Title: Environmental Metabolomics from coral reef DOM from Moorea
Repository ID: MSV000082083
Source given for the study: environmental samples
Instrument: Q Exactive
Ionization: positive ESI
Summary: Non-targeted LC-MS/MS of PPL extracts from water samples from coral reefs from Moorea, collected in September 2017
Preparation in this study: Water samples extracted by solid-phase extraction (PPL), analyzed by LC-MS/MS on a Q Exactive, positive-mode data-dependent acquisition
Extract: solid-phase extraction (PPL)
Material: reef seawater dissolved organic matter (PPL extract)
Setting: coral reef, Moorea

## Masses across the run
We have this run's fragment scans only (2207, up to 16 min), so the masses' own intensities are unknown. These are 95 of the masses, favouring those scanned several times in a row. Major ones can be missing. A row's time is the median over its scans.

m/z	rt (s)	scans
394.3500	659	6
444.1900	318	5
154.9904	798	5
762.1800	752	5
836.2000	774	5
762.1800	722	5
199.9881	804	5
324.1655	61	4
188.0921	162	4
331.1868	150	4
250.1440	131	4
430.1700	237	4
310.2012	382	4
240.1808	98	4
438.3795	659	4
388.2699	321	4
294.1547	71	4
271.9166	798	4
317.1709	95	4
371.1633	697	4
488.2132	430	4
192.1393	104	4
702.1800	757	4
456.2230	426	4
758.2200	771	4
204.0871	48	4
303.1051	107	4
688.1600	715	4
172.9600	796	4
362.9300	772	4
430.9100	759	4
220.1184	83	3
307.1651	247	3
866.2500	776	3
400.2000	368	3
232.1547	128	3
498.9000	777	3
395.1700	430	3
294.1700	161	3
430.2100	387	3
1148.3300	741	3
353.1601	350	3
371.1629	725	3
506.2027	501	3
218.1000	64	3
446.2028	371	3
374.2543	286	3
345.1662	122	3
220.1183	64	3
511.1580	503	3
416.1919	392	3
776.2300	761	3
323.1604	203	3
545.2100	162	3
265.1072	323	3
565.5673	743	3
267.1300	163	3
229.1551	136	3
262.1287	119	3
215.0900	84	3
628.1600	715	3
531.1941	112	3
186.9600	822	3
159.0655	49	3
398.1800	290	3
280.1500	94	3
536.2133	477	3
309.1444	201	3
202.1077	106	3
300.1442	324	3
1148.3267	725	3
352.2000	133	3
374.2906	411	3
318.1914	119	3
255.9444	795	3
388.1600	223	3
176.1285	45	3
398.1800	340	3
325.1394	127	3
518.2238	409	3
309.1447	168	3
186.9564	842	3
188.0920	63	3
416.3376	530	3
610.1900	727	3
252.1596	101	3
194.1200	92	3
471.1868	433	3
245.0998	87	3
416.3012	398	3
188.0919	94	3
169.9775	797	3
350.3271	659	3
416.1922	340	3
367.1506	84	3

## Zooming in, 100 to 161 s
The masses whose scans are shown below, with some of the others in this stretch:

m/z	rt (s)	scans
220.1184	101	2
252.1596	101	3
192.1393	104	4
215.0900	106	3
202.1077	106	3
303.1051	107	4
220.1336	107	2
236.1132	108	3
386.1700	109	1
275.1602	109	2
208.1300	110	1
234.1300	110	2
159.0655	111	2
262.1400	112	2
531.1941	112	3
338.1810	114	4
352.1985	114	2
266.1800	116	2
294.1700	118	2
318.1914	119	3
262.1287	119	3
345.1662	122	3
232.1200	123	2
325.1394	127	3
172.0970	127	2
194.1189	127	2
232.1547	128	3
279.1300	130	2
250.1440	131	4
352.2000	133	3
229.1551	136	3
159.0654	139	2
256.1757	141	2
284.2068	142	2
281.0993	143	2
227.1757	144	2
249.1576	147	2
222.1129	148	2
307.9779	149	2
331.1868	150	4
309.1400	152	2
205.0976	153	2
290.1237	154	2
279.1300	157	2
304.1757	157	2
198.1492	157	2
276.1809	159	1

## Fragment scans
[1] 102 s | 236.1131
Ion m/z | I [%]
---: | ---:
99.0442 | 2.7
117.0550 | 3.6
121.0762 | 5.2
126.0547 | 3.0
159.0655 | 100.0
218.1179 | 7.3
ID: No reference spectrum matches. No confident formula. Low-mass fragments fit 159.0655 C7H11O4+, 121.0762 C7H9N2+.

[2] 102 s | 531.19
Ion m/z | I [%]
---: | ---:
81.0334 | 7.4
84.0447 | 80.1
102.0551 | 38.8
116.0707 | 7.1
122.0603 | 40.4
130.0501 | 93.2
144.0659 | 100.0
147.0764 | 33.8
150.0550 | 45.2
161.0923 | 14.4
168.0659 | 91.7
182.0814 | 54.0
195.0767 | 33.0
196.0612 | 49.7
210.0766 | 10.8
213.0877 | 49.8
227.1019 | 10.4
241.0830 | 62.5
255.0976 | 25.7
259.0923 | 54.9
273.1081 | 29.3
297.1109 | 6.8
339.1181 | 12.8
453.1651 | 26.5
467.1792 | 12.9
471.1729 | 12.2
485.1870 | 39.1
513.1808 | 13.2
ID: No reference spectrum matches. No confident formula. Low-mass fragments fit 168.0659 C8H10NO3+, 161.0923 C6H13N2O3+, 147.0764 C5H11N2O3+, 144.0659 C6H10NO3+, 130.0501 C5H8NO3+, 122.0603 C7H8NO+, 116.0707 C5H10NO2+, 102.0551 C4H8NO2+, 84.0447 C4H6NO+, 81.0334 C5H5O+. Possible markers: 84.0447 (glutamate or glutamine fragment).

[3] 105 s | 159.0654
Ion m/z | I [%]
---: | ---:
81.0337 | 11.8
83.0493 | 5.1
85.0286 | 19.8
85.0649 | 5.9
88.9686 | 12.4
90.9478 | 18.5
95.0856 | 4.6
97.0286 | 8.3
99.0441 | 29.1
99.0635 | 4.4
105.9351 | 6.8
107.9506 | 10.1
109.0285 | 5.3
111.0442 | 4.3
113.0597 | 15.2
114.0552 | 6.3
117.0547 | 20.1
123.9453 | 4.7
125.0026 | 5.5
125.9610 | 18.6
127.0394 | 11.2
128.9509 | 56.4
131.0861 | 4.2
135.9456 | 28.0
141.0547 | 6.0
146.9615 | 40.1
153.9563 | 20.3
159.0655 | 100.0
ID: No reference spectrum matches. No confident formula. Low-mass fragments fit 141.0547 C7H9O3+, 127.0394 C6H7O3+, 117.0547 C5H9O3+, 114.0552 C5H8NO2+, 113.0597 C6H9O2+, 111.0442 C6H7O2+, 99.0441 C5H7O2+, 97.0286 C5H5O2+, 85.0649 C5H9O+, 85.0286 C4H5O2+, 83.0493 C5H7O+, 81.0337 C5H5O+.

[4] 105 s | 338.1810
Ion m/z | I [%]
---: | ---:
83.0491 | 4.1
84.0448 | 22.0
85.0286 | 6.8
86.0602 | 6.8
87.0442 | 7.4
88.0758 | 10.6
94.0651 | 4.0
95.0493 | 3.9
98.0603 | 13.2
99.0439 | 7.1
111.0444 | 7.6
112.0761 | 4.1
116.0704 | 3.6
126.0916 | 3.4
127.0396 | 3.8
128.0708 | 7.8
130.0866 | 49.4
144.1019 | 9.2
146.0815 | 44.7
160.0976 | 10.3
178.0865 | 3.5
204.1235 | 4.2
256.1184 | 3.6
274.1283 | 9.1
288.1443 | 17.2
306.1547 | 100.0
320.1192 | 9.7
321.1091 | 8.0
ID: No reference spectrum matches. No confident formula. Low-mass fragments fit 146.0815 C6H12NO3+, 144.1019 C7H14NO2+, 130.0866 C6H12NO2+, 128.0708 C6H10NO2+, 111.0444 C6H7O2+, 99.0439 C5H7O2+, 98.0603 C5H8NO+, 88.0758 C4H10NO+, 87.0442 C4H7O2+, 86.0602 C4H8NO+, 85.0286 C4H5O2+, 84.0448 C4H6NO+. Possible markers: 84.0448 (glutamate or glutamine fragment).

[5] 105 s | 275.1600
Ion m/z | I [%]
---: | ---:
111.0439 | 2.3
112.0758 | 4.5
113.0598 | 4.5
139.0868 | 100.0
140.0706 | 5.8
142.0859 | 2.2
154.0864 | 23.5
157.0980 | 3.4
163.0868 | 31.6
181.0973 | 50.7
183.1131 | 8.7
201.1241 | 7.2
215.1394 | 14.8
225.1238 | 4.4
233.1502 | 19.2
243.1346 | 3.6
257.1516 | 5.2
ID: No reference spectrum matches. No confident formula. Low-mass fragments fit 154.0864 C8H12NO2+, 140.0706 C7H10NO2+, 139.0868 C7H11N2O+.

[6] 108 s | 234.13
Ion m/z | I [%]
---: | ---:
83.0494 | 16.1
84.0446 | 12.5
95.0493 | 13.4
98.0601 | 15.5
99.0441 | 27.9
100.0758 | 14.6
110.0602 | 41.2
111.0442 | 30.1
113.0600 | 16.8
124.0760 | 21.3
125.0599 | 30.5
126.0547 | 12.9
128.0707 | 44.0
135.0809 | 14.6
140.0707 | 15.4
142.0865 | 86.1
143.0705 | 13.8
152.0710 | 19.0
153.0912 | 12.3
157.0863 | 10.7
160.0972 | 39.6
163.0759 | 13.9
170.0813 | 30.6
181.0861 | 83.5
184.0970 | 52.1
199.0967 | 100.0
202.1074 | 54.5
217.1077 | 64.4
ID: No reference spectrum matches. No confident formula.

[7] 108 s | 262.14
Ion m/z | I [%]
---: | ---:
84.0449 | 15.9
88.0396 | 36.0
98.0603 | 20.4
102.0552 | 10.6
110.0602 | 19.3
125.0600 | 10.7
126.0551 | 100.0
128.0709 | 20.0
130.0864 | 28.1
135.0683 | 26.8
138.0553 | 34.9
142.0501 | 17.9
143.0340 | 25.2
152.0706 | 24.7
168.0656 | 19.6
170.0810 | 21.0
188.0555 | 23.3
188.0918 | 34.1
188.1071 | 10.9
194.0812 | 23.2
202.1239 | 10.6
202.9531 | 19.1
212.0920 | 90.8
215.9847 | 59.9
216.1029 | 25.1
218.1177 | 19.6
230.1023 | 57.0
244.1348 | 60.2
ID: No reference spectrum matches. No confident formula. Low-mass fragments fit 170.0810 C8H12NO3+, 168.0656 C8H10NO3+, 152.0706 C8H10NO2+, 143.0340 C6H7O4+, 142.0501 C6H8NO3+, 138.0553 C7H8NO2+, 130.0864 C6H12NO2+, 128.0709 C6H10NO2+, 126.0551 C6H8NO2+, 125.0600 C7H9O2+, 110.0602 C6H8NO+, 102.0552 C4H8NO2+, 98.0603 C5H8NO+, 88.0396 C3H6NO2+, 84.0449 C4H6NO+. Possible markers: 84.0449 (glutamate or glutamine fragment).

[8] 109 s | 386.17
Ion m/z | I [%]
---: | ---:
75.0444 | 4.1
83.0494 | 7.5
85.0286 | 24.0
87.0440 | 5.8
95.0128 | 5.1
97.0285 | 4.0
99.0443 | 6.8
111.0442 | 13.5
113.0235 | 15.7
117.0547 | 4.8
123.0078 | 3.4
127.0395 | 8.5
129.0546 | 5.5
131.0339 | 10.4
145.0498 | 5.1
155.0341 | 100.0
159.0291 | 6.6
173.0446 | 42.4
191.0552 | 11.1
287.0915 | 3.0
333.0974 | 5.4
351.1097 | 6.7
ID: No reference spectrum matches. No confident formula. Low-mass fragments fit 173.0446 C7H9O5+, 159.0291 C6H7O5+, 155.0341 C7H7O4+, 145.0498 C6H9O4+, 131.0339 C5H7O4+, 129.0546 C6H9O3+, 127.0395 C6H7O3+, 113.0235 C5H5O3+, 111.0442 C6H7O2+, 99.0443 C5H7O2+, 95.0128 C5H3O2+, 87.0440 C4H7O2+, 85.0286 C4H5O2+, 83.0494 C5H7O+.

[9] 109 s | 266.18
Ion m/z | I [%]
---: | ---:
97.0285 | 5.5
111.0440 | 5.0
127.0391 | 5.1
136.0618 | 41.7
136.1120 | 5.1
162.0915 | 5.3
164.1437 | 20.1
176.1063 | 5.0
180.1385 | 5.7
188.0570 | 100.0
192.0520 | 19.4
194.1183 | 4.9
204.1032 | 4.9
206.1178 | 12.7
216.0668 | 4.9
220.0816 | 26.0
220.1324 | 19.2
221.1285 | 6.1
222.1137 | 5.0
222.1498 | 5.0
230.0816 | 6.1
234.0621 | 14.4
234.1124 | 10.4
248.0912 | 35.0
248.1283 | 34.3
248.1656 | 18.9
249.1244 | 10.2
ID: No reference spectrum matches. No confident formula.

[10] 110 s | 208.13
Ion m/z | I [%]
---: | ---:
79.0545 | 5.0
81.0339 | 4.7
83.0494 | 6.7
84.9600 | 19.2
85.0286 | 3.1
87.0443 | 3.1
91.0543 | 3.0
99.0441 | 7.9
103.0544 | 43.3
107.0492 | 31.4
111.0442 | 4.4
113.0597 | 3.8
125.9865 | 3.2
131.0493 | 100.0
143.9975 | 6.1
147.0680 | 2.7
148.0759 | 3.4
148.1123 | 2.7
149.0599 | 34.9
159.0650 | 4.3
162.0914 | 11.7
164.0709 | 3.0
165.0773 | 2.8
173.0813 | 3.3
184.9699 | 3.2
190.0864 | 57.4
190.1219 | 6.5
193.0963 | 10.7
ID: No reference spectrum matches. No confident formula. Low-mass fragments fit 99.0441 C5H7O2+, 83.0494 C5H7O+.

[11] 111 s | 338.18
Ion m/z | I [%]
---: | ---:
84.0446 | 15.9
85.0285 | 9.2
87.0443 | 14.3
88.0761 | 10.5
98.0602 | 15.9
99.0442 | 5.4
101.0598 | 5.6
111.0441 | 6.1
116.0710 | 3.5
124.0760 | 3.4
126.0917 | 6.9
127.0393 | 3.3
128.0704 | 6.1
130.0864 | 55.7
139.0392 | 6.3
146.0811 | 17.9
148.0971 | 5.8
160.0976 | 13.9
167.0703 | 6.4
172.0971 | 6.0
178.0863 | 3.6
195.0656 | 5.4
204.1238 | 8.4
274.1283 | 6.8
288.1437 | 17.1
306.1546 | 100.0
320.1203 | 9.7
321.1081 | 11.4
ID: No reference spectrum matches. No confident formula. Low-mass fragments fit 172.0971 C8H14NO3+, 148.0971 C6H14NO3+, 146.0811 C6H12NO3+, 139.0392 C7H7O3+, 130.0864 C6H12NO2+, 128.0704 C6H10NO2+, 126.0917 C7H12NO+, 111.0441 C6H7O2+, 101.0598 C5H9O2+, 99.0442 C5H7O2+, 98.0602 C5H8NO+, 88.0761 C4H10NO+, 87.0443 C4H7O2+, 85.0285 C4H5O2+, 84.0446 C4H6NO+. Possible markers: 84.0446 (glutamate or glutamine fragment).

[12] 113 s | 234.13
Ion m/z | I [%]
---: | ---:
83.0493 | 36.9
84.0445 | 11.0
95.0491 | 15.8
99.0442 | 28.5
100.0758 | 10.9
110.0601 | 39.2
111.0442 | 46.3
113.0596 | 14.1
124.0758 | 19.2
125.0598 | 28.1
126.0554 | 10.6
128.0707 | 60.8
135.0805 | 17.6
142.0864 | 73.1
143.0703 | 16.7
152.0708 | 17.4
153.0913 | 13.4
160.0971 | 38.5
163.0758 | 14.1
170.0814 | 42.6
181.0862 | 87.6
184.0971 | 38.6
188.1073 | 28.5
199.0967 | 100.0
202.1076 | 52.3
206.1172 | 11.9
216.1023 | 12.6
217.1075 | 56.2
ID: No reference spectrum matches. No confident formula.

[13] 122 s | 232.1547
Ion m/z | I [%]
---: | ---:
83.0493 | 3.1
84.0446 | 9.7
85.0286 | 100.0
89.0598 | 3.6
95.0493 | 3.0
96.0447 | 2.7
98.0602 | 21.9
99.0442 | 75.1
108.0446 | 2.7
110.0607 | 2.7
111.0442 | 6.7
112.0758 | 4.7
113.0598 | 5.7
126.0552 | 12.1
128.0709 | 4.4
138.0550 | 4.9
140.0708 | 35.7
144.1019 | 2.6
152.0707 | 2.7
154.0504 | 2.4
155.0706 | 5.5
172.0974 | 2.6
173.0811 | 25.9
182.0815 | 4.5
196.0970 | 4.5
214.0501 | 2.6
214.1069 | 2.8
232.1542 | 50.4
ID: Lipid: CAR 4:0 (C11H21NO4, [M+H]+). Branching and the place of the chain on the backbone are not determined.
Annotated peaks: 84.0446 C4H6NO+ loss of C7H16O3; 85.0286 C4H5O2+ loss of C7H17NO2; 98.0602 C5H8NO+ loss of C6H14O3; 99.0442 C5H7O2+ loss of C6H15NO2; 111.0442 C6H7O2+; 112.0758 C6H10NO+ loss of C5H12O3; 113.0598 C6H9O2+ loss of C5H13NO2; 126.0552 C6H8NO2+; 128.0709 C6H10NO2+ loss of C5H12O2; 155.0706 C8H11O3+; 173.0811 C8H13O4+ loss of C3H9N; 232.1542 C11H22NO4+ (precursor)

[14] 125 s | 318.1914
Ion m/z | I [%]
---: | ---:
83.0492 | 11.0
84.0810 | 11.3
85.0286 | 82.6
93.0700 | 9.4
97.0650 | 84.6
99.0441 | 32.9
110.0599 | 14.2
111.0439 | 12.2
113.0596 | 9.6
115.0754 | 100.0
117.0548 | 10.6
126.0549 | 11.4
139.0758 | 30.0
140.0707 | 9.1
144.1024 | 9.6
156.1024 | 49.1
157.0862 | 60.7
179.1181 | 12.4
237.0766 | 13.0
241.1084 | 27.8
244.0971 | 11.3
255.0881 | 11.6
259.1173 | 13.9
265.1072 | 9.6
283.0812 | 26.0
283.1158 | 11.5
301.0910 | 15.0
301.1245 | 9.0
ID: Lipid: CAR 8:1;O2 (C15H27NO6, [M+H]+).
Annotated peaks: 83.0492 C5H7O+; 84.0810 C5H10N+; 85.0286 C4H5O2+; 93.0700 C7H9+; 97.0650 C6H9O+; 99.0441 C5H7O2+; 110.0599 C6H8NO+; 111.0439 C6H7O2+; 113.0596 C6H9O2+; 115.0754 C6H11O2+; 117.0548 C5H9O3+; 126.0549 C6H8NO2+ loss of C9H20O4; 139.0758 C8H11O2+ loss of C7H17NO4; 140.0707 C7H10NO2+ loss of C8H18O4; 144.1024 C7H14NO2+ loss of C8H14O4; 156.1024 C8H14NO2+ loss of C7H14O4; 157.0862 C8H13O3+ loss of C7H15NO3; 259.1173 C12H19O6+ loss of C3H9N

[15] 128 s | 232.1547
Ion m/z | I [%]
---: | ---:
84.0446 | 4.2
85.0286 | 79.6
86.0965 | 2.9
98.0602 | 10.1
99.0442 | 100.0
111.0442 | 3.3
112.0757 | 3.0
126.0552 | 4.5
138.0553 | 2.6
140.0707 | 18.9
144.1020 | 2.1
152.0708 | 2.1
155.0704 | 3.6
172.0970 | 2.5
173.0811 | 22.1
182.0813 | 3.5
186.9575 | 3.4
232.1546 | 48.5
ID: [M+H]+ of CAR 4:0, C11H21NO4 (rule-based lipid annotation). The spectrum gives chain length, not branching or attachment site.
Annotated peaks: 84.0446 C4H6NO+ loss of C7H16O3; 85.0286 C4H5O2+ loss of C7H17NO2; 98.0602 C5H8NO+ loss of C6H14O3; 99.0442 C5H7O2+ loss of C6H15NO2; 126.0552 C6H8NO2+; 173.0811 C8H13O4+ loss of C3H9N; 232.1546 C11H22NO4+ (precursor)

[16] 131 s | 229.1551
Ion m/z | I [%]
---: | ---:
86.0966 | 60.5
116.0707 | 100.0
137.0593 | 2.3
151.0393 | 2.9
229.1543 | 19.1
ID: C11H20N2O3, [M+H]+: Leucylproline or an isomer (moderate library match). C(N)(CC(C)C)C(=O)N1CCCC1C(=O)O. (Carboxylic acids and derivatives).
Annotated peaks: 86.0966 C5H12N+ loss of C6H9NO3; 116.0707 C5H10NO2+ loss of C6H11NO; 229.1543 C11H21N2O3+ (precursor)

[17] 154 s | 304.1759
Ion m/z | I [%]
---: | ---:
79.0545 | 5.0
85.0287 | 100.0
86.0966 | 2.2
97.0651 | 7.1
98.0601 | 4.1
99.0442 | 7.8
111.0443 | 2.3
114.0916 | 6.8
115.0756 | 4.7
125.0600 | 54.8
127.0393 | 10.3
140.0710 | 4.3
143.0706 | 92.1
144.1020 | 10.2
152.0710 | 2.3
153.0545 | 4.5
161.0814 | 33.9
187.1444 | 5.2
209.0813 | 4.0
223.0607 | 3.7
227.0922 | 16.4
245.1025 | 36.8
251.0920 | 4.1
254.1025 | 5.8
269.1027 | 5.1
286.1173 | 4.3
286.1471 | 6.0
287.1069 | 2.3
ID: acylcarnitine; CAR 7:1;O2; C14H25NO6; [M+H]+.
Annotated peaks: 79.0545 C6H7+; 85.0287 C4H5O2+; 97.0651 C6H9O+; 98.0601 C5H8NO+; 99.0442 C5H7O2+; 114.0916 C6H12NO+ loss of C8H14O5; 115.0756 C6H11O2+ loss of C8H15NO4; 125.0600 C7H9O2+ loss of C7H17NO4; 127.0393 C6H7O3+ loss of C8H19NO3; 140.0710 C7H10NO2+ loss of C7H16O4; 143.0706 C7H11O3+ loss of C7H15NO3; 144.1020 C7H14NO2+ loss of C7H12O4; 153.0545 C8H9O3+; 161.0814 C7H13O4+ loss of C7H13NO2; 227.0922 C11H15O5+; 245.1025 C11H17O6+ loss of C3H9N

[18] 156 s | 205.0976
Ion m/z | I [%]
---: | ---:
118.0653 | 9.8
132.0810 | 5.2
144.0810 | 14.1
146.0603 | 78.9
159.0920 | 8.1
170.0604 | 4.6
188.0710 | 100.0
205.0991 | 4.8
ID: Putatively Tryptophan (C11H12N2O2, [M+H]+): NC(Cc1c[nH]c2ccccc12)C(=O)O The spectrum does not separate it from O=C(O)CNCc1c[nH]c2ccccc12. (Indoles and derivatives).
Annotated peaks: 118.0653 C8H8N+ loss of C3H5NO2; 132.0810 C9H10N+ loss of C2H3NO2; 144.0810 C10H10N+ loss of CH3NO2; 146.0603 C9H8NO+ loss of C2H5NO; 159.0920 C10H11N2+ loss of CH2O2; 170.0604 C11H8NO+ loss of H2O + NH3; 188.0710 C11H10NO2+ loss of NH3; 205.0991 C11H13N2O2+ (precursor)

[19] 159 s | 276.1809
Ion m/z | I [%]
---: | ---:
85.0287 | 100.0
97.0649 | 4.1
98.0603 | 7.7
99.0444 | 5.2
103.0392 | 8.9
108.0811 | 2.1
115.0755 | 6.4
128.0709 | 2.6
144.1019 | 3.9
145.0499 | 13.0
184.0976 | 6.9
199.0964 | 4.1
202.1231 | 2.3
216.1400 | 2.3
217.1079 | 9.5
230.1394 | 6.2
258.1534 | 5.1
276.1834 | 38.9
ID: acylcarnitine; CAR 6:0;O; C13H25NO5; [M+H]+. Only the carbons, unsaturation and extra oxygens of the chain are known.
Annotated peaks: 85.0287 C4H5O2+ loss of C9H21NO3; 97.0649 C6H9O+ loss of C7H17NO4; 98.0603 C5H8NO+ loss of C8H18O4; 99.0444 C5H7O2+ loss of C8H19NO3; 103.0392 C4H7O3+ loss of C9H19NO2; 115.0755 C6H11O2+ loss of C7H15NO3; 145.0499 C6H9O4+ loss of C7H17NO; 199.0964 C10H15O4+; 217.1079 C10H17O5+ loss of C3H9N; 230.1394 C11H20NO4+ loss of C2H6O; 276.1834 C13H26NO5+ (precursor)

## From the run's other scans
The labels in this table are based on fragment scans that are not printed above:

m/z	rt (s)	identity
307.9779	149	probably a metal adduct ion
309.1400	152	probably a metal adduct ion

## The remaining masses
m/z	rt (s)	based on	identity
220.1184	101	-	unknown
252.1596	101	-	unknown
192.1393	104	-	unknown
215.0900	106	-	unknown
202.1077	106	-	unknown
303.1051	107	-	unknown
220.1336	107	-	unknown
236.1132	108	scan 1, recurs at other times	unknown (perhaps background, or a peak's tail)
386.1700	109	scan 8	unknown
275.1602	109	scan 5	unknown
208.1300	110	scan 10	unknown
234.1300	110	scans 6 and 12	unknown
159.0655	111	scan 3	unknown
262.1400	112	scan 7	unknown
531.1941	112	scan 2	unknown
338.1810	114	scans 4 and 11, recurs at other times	unknown (perhaps background, or a peak's tail)
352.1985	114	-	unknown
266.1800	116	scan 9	unknown
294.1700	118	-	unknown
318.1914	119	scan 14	CAR 8:1;O2, C15H27NO6 [M+H]+
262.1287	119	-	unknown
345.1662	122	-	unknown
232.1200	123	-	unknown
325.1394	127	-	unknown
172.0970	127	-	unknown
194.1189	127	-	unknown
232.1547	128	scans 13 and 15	CAR 4:0, C11H21NO4 [M+H]+
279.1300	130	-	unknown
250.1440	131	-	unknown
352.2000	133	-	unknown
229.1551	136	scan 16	tentatively Leucylproline or an isomer, C11H20N2O3 [M+H]+
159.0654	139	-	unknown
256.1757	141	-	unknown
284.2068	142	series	probably a PEG-type polymer or detergent, one of a series with steps of C2H4O
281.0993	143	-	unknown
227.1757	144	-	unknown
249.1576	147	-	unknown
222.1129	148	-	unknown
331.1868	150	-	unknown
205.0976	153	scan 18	putatively Tryptophan or an isomer, C11H12N2O2 [M+H]+
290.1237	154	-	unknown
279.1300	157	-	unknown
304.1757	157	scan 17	CAR 7:1;O2, C14H25NO6 [M+H]+
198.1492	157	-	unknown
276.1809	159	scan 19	CAR 6:0;O, C13H25NO5 [M+H]+